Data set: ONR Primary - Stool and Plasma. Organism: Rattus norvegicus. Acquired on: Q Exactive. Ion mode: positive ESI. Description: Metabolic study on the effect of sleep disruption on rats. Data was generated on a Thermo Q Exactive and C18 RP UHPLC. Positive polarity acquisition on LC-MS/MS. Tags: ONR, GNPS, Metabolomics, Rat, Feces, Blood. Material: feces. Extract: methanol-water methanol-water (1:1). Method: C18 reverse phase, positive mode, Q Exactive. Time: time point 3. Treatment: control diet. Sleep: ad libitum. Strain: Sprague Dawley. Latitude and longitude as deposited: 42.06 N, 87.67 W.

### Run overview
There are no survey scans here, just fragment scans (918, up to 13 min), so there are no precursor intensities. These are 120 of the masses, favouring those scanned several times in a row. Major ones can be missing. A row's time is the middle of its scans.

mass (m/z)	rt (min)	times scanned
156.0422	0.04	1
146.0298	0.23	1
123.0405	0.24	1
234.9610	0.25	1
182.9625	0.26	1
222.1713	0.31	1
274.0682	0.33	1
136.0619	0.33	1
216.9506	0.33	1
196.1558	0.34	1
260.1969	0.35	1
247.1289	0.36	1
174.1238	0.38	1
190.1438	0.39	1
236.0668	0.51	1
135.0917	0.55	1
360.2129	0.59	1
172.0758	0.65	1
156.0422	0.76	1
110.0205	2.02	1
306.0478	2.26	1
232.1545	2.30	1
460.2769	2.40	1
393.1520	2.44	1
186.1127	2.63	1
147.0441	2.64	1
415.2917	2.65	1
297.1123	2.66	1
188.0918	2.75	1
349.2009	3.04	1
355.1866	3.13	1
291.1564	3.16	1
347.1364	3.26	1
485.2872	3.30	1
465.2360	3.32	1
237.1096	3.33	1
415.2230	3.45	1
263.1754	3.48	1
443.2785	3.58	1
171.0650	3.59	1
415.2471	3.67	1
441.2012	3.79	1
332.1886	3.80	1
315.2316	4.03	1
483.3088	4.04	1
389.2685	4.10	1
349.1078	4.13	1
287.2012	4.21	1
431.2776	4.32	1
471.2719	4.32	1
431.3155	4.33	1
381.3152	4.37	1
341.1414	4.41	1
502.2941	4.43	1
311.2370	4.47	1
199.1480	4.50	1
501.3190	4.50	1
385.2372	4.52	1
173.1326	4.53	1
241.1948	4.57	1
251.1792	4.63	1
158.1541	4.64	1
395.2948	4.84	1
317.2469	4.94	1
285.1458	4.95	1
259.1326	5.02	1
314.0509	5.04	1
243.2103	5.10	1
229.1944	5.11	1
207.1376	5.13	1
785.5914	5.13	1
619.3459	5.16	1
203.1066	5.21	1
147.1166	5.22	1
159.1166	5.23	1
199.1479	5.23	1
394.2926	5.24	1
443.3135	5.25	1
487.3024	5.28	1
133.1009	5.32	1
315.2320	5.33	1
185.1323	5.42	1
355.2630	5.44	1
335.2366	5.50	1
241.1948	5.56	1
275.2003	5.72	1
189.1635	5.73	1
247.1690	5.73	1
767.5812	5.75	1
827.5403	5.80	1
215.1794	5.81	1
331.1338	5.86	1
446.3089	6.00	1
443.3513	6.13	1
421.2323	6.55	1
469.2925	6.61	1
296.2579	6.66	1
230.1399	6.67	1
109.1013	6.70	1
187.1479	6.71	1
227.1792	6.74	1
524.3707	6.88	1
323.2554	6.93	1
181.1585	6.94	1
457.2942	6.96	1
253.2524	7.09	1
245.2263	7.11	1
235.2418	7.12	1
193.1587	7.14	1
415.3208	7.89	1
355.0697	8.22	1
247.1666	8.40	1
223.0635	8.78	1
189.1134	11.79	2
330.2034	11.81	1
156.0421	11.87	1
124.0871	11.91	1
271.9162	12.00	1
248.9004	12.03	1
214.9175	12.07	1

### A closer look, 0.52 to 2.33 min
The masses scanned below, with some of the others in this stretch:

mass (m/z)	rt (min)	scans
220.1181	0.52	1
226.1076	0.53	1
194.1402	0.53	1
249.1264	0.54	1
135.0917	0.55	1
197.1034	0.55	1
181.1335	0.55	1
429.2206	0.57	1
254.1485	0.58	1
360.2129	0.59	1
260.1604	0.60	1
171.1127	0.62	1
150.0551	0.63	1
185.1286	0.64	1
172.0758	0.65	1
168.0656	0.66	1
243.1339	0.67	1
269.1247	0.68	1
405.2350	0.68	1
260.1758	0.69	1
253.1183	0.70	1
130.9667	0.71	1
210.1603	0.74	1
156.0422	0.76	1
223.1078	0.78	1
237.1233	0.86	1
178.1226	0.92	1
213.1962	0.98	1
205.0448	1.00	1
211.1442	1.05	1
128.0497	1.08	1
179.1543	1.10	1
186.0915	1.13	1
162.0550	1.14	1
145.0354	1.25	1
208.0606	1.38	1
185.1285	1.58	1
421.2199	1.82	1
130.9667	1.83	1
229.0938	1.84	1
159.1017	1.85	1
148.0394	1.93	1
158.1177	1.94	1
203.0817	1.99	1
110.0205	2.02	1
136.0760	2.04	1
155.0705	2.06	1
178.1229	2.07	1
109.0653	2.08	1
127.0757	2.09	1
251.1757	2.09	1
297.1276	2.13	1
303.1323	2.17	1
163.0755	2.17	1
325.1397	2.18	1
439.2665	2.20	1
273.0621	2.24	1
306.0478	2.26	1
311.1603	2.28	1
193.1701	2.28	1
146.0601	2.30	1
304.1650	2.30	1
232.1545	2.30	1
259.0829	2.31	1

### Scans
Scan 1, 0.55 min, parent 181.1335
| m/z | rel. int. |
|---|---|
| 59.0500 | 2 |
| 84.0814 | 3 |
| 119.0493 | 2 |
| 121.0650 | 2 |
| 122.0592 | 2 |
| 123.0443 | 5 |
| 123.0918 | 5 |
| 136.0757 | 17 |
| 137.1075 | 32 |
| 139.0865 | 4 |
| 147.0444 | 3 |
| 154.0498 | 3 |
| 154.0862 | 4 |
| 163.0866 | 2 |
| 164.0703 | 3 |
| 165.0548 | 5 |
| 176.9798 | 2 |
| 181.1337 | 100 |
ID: The ion is C10H17N2O+.
Possible structures for C10H17N2O [M]+ (probability):
  1-(ethoxymethyl)-N,N-dimethylpyridin-1-ium-4-amine, CCOC[n+]1ccc(N(C)C)cc1: 11%
  other: 89%
Assigned peaks:
  181.1337: C10H17N2O+ precursor
  139.0865: C7H11N2O+ (loss of C3H6)
  137.1075: C8H13N2+ (loss of C2H4O)
  136.0757: C8H10NO+ (loss of C2H7N)
  123.0918: C7H11N2+ (loss of C3H6O)
  121.0650: C8H9O+ (loss of C2H8N2)
  84.0814: C5H10N+ (loss of C5H7NO)
  59.0500: C3H7O+

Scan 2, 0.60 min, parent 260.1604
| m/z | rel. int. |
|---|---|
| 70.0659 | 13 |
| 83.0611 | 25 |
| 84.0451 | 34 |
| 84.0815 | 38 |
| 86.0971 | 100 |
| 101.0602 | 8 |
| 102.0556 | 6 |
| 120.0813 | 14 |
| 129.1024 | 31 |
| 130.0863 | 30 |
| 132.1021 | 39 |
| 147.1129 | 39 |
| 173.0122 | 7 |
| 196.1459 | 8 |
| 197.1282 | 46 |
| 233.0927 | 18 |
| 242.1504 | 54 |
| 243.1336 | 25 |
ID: Likely formula C11H21N3O4 ([M+H]+, ion C11H22N3O4+).
Assigned peaks:
  243.1336: C11H19N2O4+ (loss of NH3)
  242.1504: C11H20N3O3+ (loss of H2O)
  197.1282: C10H17N2O2+ (loss of CH5NO2)
  196.1459: C10H18N3O+ (loss of CH2O2 + H2O)
  147.1129: C6H15N2O2+
  132.1021: C6H14NO2+
  130.0863: C6H12NO2+
  129.1024: C6H13N2O+
  120.0813: C8H10N+
  102.0556: C4H8NO2+
  101.0602: C5H9O2+
  86.0971: C5H12N+
  84.0815: C5H10N+
  84.0451: C4H6NO+
  83.0611: C4H7N2+
  70.0659: C4H8N+

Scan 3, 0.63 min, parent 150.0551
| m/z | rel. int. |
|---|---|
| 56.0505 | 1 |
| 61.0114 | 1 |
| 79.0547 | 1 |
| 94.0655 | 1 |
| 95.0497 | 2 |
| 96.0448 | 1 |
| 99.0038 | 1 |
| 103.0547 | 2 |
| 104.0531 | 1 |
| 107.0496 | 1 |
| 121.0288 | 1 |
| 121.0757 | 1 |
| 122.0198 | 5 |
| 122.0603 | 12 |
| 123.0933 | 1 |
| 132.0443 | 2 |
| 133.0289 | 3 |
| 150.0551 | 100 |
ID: The ion is C8H8NO2+.
Assigned peaks:
  150.0551: C8H8NO2+ precursor
  133.0289: C8H5O2+ (loss of NH3)
  132.0443: C8H6NO+ (loss of H2O)
  122.0603: C7H8NO+ (loss of CO)
  121.0288: C7H5O2+ (loss of CH3N)
  107.0496: C7H7O+ (loss of HNCO)
  96.0448: C5H6NO+ (loss of C3H2O)
  95.0497: C6H7O+ (loss of C2HNO)
  94.0655: C6H8N+ (loss of C2O2)
  79.0547: C6H7+ (loss of C2HNO2)

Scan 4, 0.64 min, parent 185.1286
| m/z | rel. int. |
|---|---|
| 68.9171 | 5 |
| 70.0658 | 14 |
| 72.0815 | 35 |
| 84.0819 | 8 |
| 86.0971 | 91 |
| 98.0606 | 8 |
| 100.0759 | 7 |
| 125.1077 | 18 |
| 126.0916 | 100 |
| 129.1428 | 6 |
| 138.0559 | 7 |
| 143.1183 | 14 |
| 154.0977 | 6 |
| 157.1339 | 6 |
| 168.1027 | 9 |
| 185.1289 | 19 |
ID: The ion is C9H17N2O2+.
Assigned peaks:
  185.1289: C9H17N2O2+ precursor
  168.1027: C9H14NO2+ (loss of NH3)
  157.1339: C8H17N2O+ (loss of CO)
  143.1183: C7H15N2O+ (loss of C2H2O)
  126.0916: C7H12NO+ (loss of C2H5NO)
  125.1077: C7H13N2+ (loss of C2H4O2)
  100.0759: C5H10NO+ (loss of C4H7NO)
  98.0606: C5H8NO+ (loss of C4H9NO)
  86.0971: C5H12N+ (loss of C4H5NO2)
  84.0819: C5H10N+
  72.0815: C4H10N+
  70.0658: C4H8N+

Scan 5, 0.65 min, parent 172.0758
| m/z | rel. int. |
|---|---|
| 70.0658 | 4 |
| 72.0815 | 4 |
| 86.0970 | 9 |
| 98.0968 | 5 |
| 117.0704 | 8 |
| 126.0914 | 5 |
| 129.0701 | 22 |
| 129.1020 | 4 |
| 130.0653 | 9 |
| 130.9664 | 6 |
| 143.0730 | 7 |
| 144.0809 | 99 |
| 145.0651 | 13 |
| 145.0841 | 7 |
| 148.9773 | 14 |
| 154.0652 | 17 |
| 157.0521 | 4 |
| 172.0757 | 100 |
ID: The ion is C11H10NO+.
Assigned peaks:
  172.0757: C11H10NO+ precursor
  154.0652: C11H8N+ (loss of H2O)
  145.0651: C10H9O+ (loss of HCN)
  144.0809: C10H10N+ (loss of CO)
  130.0653: C9H8N+ (loss of C2H2O)
  129.0701: C10H9+ (loss of HNCO)
  117.0704: C9H9+ (loss of C2HNO)

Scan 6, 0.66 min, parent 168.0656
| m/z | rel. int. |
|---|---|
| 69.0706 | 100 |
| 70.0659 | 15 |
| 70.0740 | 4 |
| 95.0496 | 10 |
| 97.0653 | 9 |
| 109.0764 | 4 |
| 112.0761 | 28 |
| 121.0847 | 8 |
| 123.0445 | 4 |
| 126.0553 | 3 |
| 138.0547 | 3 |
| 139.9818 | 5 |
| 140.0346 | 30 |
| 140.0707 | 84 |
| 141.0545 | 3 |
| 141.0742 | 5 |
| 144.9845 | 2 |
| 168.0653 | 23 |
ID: The ion is C8H10NO3+.
Assigned peaks:
  168.0653: C8H10NO3+ precursor
  140.0707: C7H10NO2+ (loss of CO)
  140.0346: C6H6NO3+ (loss of C2H4)
  123.0445: C7H7O2+ (loss of CH3NO)
  112.0761: C6H10NO+ (loss of C2O2)
  97.0653: C6H9O+ (loss of C2HNO2)
  95.0496: C6H7O+ (loss of C2H3NO2)
  70.0659: C4H8N+ (loss of C4H2O3)
  69.0706: C5H9+ (loss of C3HNO3)

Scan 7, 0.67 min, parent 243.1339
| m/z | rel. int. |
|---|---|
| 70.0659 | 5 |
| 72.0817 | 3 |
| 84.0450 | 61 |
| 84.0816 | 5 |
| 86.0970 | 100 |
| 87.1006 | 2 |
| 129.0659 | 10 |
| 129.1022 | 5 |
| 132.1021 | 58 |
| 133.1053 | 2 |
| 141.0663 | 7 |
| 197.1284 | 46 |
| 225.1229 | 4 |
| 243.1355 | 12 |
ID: Appears at about the same time as scan 2, and together they fit one molecule, C11H21N3O4, as [M+H]+ there and [M+H-NH3]+ here. That would make the ion C11H19N2O4+.
Assigned peaks:
  243.1355: C11H19N2O4+ precursor
  197.1284: C10H17N2O2+ (loss of CH2O2)
  132.1021: C6H14NO2+
  129.0659: C5H9N2O2+
  86.0970: C5H12N+
  84.0816: C5H10N+
  84.0450: C4H6NO+
  72.0817: C4H10N+
  70.0659: C4H8N+

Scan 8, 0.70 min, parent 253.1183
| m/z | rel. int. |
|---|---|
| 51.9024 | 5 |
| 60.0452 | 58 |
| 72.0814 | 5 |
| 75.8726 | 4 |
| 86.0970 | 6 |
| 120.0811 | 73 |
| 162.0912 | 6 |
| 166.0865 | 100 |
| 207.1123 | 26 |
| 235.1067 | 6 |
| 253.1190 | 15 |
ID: Level 3: C12H16N2O4 | [M+H]+ | Ser-phe or isomer | NC(CO)C(=O)NC(Cc1ccccc1)C(=O)O.
Assigned peaks:
  253.1190: C12H17N2O4+ precursor
  207.1123: C11H15N2O2+ (loss of CH2O2)
  166.0865: C9H12NO2+ (loss of C3H5NO2)
  162.0912: C10H12NO+ (loss of C2H5NO3)
  120.0811: C8H10N+
  86.0970: C5H12N+
  72.0814: C4H10N+
  60.0452: C2H6NO+

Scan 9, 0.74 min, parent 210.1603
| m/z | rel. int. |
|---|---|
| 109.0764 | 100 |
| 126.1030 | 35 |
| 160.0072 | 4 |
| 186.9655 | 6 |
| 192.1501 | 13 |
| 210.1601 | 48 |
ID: Likely formula C11H19N3O ([M+H]+, ion C11H20N3O+).
Assigned peaks:
  210.1601: C11H20N3O+ precursor
  192.1501: C11H18N3+ (loss of H2O)
  126.1030: C6H12N3+ (loss of C5H8O)
  109.0764: C6H9N2+

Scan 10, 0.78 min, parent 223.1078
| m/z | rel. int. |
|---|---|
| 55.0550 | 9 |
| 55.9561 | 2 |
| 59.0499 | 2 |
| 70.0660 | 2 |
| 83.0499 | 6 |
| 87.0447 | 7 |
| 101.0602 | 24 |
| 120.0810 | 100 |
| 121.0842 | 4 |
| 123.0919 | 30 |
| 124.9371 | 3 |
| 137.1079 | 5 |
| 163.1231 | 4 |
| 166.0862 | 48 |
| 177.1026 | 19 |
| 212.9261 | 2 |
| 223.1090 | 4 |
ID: Glycyl-phenylalanine, NCC(=O)NC(Cc1ccccc1)C(=O)O or a close isomer (C11H14N2O3, [M+H]+). Class: Carboxylic acids and derivatives.
Assigned peaks:
  223.1090: C11H15N2O3+ precursor
  177.1026: C10H13N2O+ (loss of CH2O2)
  166.0862: C9H12NO2+ (loss of C2H3NO)
  137.1079: C8H13N2+ (loss of C3H2O3)
  123.0919: C7H11N2+
  120.0810: C8H10N+
  101.0602: C5H9O2+
  87.0447: C4H7O2+
  83.0499: C5H7O+
  55.0550: C4H7+

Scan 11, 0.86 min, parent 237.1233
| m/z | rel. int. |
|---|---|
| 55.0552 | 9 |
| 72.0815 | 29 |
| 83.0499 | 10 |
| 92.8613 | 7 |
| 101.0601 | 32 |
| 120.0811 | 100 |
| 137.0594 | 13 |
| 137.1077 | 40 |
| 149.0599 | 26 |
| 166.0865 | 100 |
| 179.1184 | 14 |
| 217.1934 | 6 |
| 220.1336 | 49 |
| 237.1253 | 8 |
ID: Likely formula C12H16N2O3 ([M+H]+, ion C12H17N2O3+). Class: Carboxylic acids and derivatives.
Possible structures for C12H16N2O3 [M+H]+ (probability):
  Ala-phe, CC(N)C(=O)NC(Cc1ccccc1)C(=O)O: 16%
  beta-Ala-Phe, NCCC(=O)NC(Cc1ccccc1)C(=O)O: 10%
  2-[[2-(methylamino)acetyl]amino]-3-phenylpropanoic acid, CNCC(=O)NC(Cc1ccccc1)C(=O)O (in silico): 3%
  other: 71%
Assigned peaks:
  237.1253: C12H17N2O3+ precursor
  179.1184: C10H15N2O+ (loss of C2H2O2)
  166.0865: C9H12NO2+ (loss of C3H5NO)
  149.0599: C9H9O2+ (loss of C3H8N2O)
  137.1077: C8H13N2+
  137.0594: C8H9O2+
  120.0811: C8H10N+
  101.0601: C5H9O2+
  83.0499: C5H7O+
  72.0815: C4H10N+
  55.0552: C4H7+

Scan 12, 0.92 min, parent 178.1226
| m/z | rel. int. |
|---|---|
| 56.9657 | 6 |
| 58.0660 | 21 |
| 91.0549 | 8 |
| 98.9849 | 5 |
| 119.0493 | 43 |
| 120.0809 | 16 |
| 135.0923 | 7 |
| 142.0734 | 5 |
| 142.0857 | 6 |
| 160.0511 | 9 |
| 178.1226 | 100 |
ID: The ion is C11H16NO+.
Possible structures for C11H16NO [M]+ (probability):
  (2-formylphenyl)methyl-trimethylazanium, C[N+](C)(C)Cc1ccccc1C=O: 38%
  trimethyl(phenacyl)azanium, C[N+](C)(C)CC(=O)c1ccccc1: 17%
  (3-formylphenyl)methyl-trimethylazanium, C[N+](C)(C)Cc1cccc(C=O)c1: 5%
  (4-formylphenyl)methyl-trimethylazanium, C[N+](C)(C)Cc1ccc(C=O)cc1: 5%
  trimethyl-(4-methylbenzoyl)azanium, Cc1ccc(C(=O)[N+](C)(C)C)cc1: 4%
  other: 31%
Assigned peaks:
  178.1226: C11H16NO+ precursor
  120.0809: C8H10N+ (loss of C3H6O)
  119.0493: C8H7O+ (loss of C3H9N)
  91.0549: C7H7+ (loss of C4H9NO)
  58.0660: C3H8N+

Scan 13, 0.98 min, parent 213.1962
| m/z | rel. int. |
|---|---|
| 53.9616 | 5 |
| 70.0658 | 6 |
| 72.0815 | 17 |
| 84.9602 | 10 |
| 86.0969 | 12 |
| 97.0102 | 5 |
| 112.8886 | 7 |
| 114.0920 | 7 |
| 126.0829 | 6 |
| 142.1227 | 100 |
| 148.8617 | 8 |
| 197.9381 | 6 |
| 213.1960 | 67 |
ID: The ion is C12H25N2O+.
Assigned peaks:
  213.1960: C12H25N2O+ precursor
  142.1227: C8H16NO+ (loss of C4H9N)
  114.0920: C6H12NO+ (loss of C6H13N)
  86.0969: C5H12N+
  72.0815: C4H10N+
  70.0658: C4H8N+

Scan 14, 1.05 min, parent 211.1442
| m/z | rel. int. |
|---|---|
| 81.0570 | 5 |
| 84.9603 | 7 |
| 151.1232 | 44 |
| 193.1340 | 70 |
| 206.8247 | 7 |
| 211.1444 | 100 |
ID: Likely formula C11H18N2O2 ([M+H]+, ion C11H19N2O2+).
Assigned peaks:
  211.1444: C11H19N2O2+ precursor
  193.1340: C11H17N2O+ (loss of H2O)
  151.1232: C9H15N2+ (loss of C2H4O2)

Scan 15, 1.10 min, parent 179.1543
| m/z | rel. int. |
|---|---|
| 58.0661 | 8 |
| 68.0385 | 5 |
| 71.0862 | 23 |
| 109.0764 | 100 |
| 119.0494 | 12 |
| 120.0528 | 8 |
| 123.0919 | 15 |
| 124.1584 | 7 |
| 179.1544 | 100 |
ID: The ion is C11H19N2+.
Assigned peaks:
  179.1544: C11H19N2+ precursor
  123.0919: C7H11N2+ (loss of C4H8)
  109.0764: C6H9N2+ (loss of C5H10)
  71.0862: C5H11+
  58.0661: C3H8N+

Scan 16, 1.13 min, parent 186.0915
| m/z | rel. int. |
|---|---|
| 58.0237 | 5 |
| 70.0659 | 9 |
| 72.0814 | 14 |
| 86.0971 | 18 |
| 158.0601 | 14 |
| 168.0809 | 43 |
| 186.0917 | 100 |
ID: Likely formula C12H11NO ([M+H]+, ion C12H12NO+).
Assigned peaks:
  186.0917: C12H12NO+ precursor
  168.0809: C12H10N+ (loss of H2O)
  158.0601: C10H8NO+ (loss of C2H4)
  70.0659: C4H8N+

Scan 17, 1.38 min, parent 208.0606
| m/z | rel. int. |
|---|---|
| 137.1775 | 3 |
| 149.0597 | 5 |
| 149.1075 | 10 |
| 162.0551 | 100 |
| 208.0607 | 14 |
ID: Likely formula C10H9NO4 ([M+H]+, ion C10H10NO4+).
Assigned peaks:
  208.0607: C10H10NO4+ precursor
  162.0551: C9H8NO2+ (loss of CH2O2)
  149.0597: C9H9O2+ (loss of CHNO2)

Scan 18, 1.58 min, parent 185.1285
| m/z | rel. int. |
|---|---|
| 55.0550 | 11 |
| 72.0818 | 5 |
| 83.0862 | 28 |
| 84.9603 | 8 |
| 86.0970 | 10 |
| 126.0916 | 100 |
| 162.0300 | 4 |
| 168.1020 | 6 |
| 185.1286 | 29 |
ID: The ion is C9H17N2O2+.
Assigned peaks:
  185.1286: C9H17N2O2+ precursor
  168.1020: C9H14NO2+ (loss of NH3)
  126.0916: C7H12NO+ (loss of C2H5NO)
  86.0970: C5H12N+ (loss of C4H5NO2)
  83.0862: C6H11+
  72.0818: C4H10N+
  55.0550: C4H7+

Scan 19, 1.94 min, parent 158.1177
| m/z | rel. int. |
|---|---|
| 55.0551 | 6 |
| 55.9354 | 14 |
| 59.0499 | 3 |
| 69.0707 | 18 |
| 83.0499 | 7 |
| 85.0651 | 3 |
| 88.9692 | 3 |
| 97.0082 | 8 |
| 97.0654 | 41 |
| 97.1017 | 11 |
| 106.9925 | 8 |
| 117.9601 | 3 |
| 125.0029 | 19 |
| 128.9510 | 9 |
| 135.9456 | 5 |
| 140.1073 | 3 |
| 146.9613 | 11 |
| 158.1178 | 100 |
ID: The ion is C8H16NO2+.
Assigned peaks:
  158.1178: C8H16NO2+ precursor
  140.1073: C8H14NO+ (loss of H2O)
  97.1017: C7H13+ (loss of CH3NO2)
  97.0654: C6H9O+ (loss of C2H7NO)
  85.0651: C5H9O+ (loss of C3H7NO)
  83.0499: C5H7O+ (loss of C3H9NO)
  69.0707: C5H9+ (loss of C3H7NO2)
  59.0499: C3H7O+ (loss of C5H9NO)
  55.0551: C4H7+

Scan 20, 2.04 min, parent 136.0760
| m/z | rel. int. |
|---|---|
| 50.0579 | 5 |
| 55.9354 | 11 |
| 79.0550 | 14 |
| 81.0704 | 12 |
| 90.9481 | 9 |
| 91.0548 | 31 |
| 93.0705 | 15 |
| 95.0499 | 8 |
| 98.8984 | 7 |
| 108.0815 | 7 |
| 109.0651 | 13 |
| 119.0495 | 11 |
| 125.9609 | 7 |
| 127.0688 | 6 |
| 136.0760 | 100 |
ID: The ion is C8H10NO+.
Assigned peaks:
  136.0760: C8H10NO+ precursor
  119.0495: C8H7O+ (loss of NH3)
  109.0651: C7H9O+ (loss of HCN)
  108.0815: C7H10N+ (loss of CO)
  95.0499: C6H7O+ (loss of C2H3N)
  93.0705: C7H9+ (loss of HNCO)
  91.0548: C7H7+ (loss of CH3NO)
  81.0704: C6H9+ (loss of C2HNO)
  79.0550: C6H7+ (loss of C2H3NO)

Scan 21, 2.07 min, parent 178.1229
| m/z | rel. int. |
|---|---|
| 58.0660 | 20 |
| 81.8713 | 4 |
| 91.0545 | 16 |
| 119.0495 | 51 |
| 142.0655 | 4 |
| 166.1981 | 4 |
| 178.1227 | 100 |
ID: The ion is C11H16NO+.
Possible structures for C11H16NO [M]+ (probability):
  (3-formylphenyl)methyl-trimethylazanium, C[N+](C)(C)Cc1cccc(C=O)c1: 34%
  (2-formylphenyl)methyl-trimethylazanium, C[N+](C)(C)Cc1ccccc1C=O: 27%
  trimethyl(phenacyl)azanium, C[N+](C)(C)CC(=O)c1ccccc1: 16%
  (4-formylphenyl)methyl-trimethylazanium, C[N+](C)(C)Cc1ccc(C=O)cc1: 4%
  other: 19%
Assigned peaks:
  178.1227: C11H16NO+ precursor
  119.0495: C8H7O+ (loss of C3H9N)
  91.0545: C7H7+ (loss of C4H9NO)
  58.0660: C3H8N+

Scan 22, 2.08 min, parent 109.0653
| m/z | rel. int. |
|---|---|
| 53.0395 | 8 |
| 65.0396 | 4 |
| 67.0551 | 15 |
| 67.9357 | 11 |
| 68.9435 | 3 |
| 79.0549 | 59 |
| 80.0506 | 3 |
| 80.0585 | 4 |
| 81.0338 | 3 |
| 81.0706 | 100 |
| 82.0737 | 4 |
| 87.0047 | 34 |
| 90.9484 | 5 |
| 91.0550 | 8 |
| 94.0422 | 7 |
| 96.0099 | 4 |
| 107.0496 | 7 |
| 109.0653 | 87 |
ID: The ion is C7H9O+.
Assigned peaks:
  109.0653: C7H9O+ precursor
  91.0550: C7H7+ (loss of H2O)
  81.0706: C6H9+ (loss of CO)
  79.0549: C6H7+ (loss of CH2O)
  67.0551: C5H7+ (loss of C2H2O)
  65.0396: C5H5+ (loss of C2H4O)
  53.0395: C4H5+ (loss of C3H4O)

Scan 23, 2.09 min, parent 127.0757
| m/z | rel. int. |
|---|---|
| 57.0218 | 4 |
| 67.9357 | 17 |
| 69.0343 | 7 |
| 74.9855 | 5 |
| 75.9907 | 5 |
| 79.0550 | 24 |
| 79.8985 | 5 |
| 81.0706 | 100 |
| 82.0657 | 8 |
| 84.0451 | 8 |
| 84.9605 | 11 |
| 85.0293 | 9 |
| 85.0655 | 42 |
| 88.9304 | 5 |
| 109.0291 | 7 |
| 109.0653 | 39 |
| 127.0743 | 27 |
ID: Likely formula C7H10O2 ([M+H]+, ion C7H11O2+).
Assigned peaks:
  127.0743: C7H11O2+ precursor
  109.0653: C7H9O+ (loss of H2O)
  85.0655: C5H9O+ (loss of C2H2O)
  85.0293: C4H5O2+ (loss of C3H6)
  81.0706: C6H9+ (loss of CH2O2)
  79.0550: C6H7+ (loss of CH4O2)
  69.0343: C4H5O+ (loss of C3H6O)

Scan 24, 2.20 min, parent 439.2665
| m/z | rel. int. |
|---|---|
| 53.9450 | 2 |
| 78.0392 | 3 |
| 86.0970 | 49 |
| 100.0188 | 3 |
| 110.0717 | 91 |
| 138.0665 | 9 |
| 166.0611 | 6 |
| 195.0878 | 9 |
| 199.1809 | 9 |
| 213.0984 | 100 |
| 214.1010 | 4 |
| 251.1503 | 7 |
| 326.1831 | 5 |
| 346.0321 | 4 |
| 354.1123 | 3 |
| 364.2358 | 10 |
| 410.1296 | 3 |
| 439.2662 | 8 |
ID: Likely formula C20H34N6O5 ([M+H]+, ion C20H35N6O5+). Class: Polypeptides.
Possible structures for C20H34N6O5 [M+H]+ (probability):
  CCC(C)C(N)C(=O)NC(C(=O)NC(Cc1cnc[nH]1)C(=O)NCC(=O)O)C(C)CC (in silico): 4%
  CCC(C)C(NC(=O)C(N)CC(C)C)C(=O)NC(Cc1cnc[nH]1)C(=O)NCC(=O)O (in silico): 3%
  CC(C)CC(N)C(=O)NC(CC(C)C)C(=O)NC(Cc1cnc[nH]1)C(=O)NCC(=O)O (in silico): 3%
  CCC(C)C(N)C(=O)NC(CC(C)C)C(=O)NC(Cc1cnc[nH]1)C(=O)NCC(=O)O (in silico): 3%
  other: 87%
Assigned peaks:
  439.2662: C20H35N6O5+ precursor
  364.2358: C18H30N5O3+ (loss of C2H5NO2)
  326.1831: C14H24N5O4+
  251.1503: C12H19N4O2+
  213.0984: C8H13N4O3+
  199.1809: C11H23N2O+
  195.0878: C8H11N4O2+
  166.0611: C7H8N3O2+
  138.0665: C6H8N3O+
  110.0717: C5H8N3+
  86.0970: C5H12N+

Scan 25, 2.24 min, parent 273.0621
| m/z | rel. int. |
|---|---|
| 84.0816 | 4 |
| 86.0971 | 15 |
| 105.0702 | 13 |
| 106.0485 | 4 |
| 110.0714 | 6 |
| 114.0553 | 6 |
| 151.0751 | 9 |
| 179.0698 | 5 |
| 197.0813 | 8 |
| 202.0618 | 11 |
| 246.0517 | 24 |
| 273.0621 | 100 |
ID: Ion formula probably C12H9N4O4+. A better scan would help confirm this.

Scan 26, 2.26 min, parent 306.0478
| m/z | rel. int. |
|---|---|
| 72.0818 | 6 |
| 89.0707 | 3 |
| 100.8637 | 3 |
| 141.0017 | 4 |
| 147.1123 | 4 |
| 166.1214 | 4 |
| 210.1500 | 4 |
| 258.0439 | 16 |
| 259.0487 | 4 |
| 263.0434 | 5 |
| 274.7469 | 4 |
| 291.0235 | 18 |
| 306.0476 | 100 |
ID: Mass differences fit HNCO to 263.0434. Fragments with one fitting formula: 89.0707 C3H9N2O+. No formula scored well. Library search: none.

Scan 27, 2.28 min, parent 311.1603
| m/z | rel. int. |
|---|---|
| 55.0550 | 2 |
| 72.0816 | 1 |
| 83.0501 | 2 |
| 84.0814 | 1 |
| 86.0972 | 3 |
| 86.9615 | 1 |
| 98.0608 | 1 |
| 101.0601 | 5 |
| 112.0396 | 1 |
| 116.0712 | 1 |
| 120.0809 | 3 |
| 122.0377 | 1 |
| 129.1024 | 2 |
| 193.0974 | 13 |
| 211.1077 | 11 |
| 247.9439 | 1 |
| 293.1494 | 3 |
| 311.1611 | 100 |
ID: Ion formula probably C15H23N2O5+.
Possible structures for C15H22N2O5 [M+H]+ (probability):
  5-[[3-(4-carboxybutoxy)-2-pyridinyl]amino]pentanoic acid, O=C(O)CCCCNc1ncccc1OCCCCC(=O)O: 31%
  O=C(O)CCCCN(CCCCC(=O)O)c1ncccc1O (in silico): 3%
  other: 66%
Assigned peaks:
  311.1611: C15H23N2O5+ precursor
  293.1494: C15H21N2O4+ (loss of H2O)
  211.1077: C10H15N2O3+
  193.0974: C10H13N2O2+
  129.1024: C6H13N2O+
  120.0809: C8H10N+
  116.0712: C5H10NO2+
  112.0396: C5H6NO2+
  101.0601: C5H9O2+
  98.0608: C5H8NO+
  86.0972: C5H12N+
  84.0814: C5H10N+
  83.0501: C5H7O+
  72.0816: C4H10N+
  55.0550: C4H7+

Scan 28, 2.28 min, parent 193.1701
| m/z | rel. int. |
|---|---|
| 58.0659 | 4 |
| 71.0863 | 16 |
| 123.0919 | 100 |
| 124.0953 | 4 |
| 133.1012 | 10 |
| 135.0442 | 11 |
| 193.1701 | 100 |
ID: Ion formula probably C12H21N2+.
Assigned peaks:
  193.1701: C12H21N2+ precursor
  133.1012: C10H13+ (loss of C2H8N2)
  123.0919: C7H11N2+ (loss of C5H10)
  71.0863: C5H11+

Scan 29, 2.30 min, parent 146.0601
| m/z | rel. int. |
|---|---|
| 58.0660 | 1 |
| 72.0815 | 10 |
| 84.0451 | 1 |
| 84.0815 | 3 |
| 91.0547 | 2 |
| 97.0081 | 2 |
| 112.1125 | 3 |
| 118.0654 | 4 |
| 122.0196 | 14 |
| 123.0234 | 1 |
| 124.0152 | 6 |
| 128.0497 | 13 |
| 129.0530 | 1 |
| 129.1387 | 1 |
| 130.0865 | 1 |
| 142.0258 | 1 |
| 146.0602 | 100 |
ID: The ion is C9H8NO+.

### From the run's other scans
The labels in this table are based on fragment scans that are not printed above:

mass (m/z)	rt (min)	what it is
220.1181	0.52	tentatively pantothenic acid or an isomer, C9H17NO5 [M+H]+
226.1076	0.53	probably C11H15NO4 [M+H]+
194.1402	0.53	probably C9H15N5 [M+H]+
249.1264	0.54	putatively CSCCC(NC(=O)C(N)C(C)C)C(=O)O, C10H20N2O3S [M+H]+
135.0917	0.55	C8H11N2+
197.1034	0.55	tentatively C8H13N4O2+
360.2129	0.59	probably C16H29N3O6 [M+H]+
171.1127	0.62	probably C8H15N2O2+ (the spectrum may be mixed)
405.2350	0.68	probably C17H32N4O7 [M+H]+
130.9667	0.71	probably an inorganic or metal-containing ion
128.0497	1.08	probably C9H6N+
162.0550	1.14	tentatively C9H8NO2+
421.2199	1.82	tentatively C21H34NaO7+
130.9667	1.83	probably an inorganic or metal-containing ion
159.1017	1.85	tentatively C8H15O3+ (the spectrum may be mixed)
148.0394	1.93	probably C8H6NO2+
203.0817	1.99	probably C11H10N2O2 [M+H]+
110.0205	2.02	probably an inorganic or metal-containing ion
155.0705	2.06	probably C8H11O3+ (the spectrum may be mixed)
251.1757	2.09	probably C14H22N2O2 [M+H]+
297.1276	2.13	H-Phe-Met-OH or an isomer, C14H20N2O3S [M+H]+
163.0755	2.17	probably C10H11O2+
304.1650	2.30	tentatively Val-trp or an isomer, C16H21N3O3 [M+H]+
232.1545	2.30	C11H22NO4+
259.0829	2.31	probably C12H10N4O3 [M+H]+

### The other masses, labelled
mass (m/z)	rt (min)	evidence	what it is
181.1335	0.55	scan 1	C10H17N2O+
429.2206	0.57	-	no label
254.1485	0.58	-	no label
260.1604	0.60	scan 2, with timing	probably [M+NH4]+ of the molecule that gives 243.1339 (C11H18N2O4)
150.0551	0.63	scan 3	C8H8NO2+
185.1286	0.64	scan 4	C9H17N2O2+
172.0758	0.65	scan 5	C11H10NO+
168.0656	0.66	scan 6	C8H10NO3+
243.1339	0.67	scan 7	probably C11H18N2O4 [M+H]+
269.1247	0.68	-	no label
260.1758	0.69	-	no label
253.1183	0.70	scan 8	tentatively Ser-phe or an isomer, C12H16N2O4 [M+H]+
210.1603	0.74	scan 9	probably C11H19N3O [M+H]+
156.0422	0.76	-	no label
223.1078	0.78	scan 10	Glycyl-phenylalanine or an isomer, C11H14N2O3 [M+H]+
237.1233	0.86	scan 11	probably C12H16N2O3 [M+H]+
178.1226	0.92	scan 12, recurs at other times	C11H16NO+ (perhaps background, or a peak's tail)
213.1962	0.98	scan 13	C12H25N2O+
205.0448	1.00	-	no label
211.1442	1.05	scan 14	probably C11H18N2O2 [M+H]+
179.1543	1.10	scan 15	C11H19N2+
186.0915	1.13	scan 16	probably C12H11NO [M+H]+
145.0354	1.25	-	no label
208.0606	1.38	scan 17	probably C10H9NO4 [M+H]+
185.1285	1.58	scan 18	C9H17N2O2+
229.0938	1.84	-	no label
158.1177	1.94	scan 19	C8H16NO2+
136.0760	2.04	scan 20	C8H10NO+
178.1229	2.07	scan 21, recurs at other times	C11H16NO+ (perhaps background, or a peak's tail)
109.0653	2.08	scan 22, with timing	probably [M+H-H2O]+ of the molecule that gives 127.0757 (C7H10O2)
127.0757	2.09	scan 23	probably C7H10O2 [M+H]+
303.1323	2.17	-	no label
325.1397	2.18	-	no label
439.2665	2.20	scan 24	probably C20H34N6O5 [M+H]+
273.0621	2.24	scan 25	tentatively C12H9N4O4+
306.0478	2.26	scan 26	no label
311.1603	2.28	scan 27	tentatively C15H23N2O5+
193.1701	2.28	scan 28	tentatively C12H21N2+
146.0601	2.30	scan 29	probably C9H8NO+

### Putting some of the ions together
- At 0.67 min, 2 masses probably come from one molecule, C11H18N2O4: 243.1339 [M+H]+ and 260.1604 [M+NH4]+.
- At 2.09 min, 2 masses probably come from one molecule, C7H10O2: 127.0757 [M+H]+ and 109.0653 [M+H-H2O]+.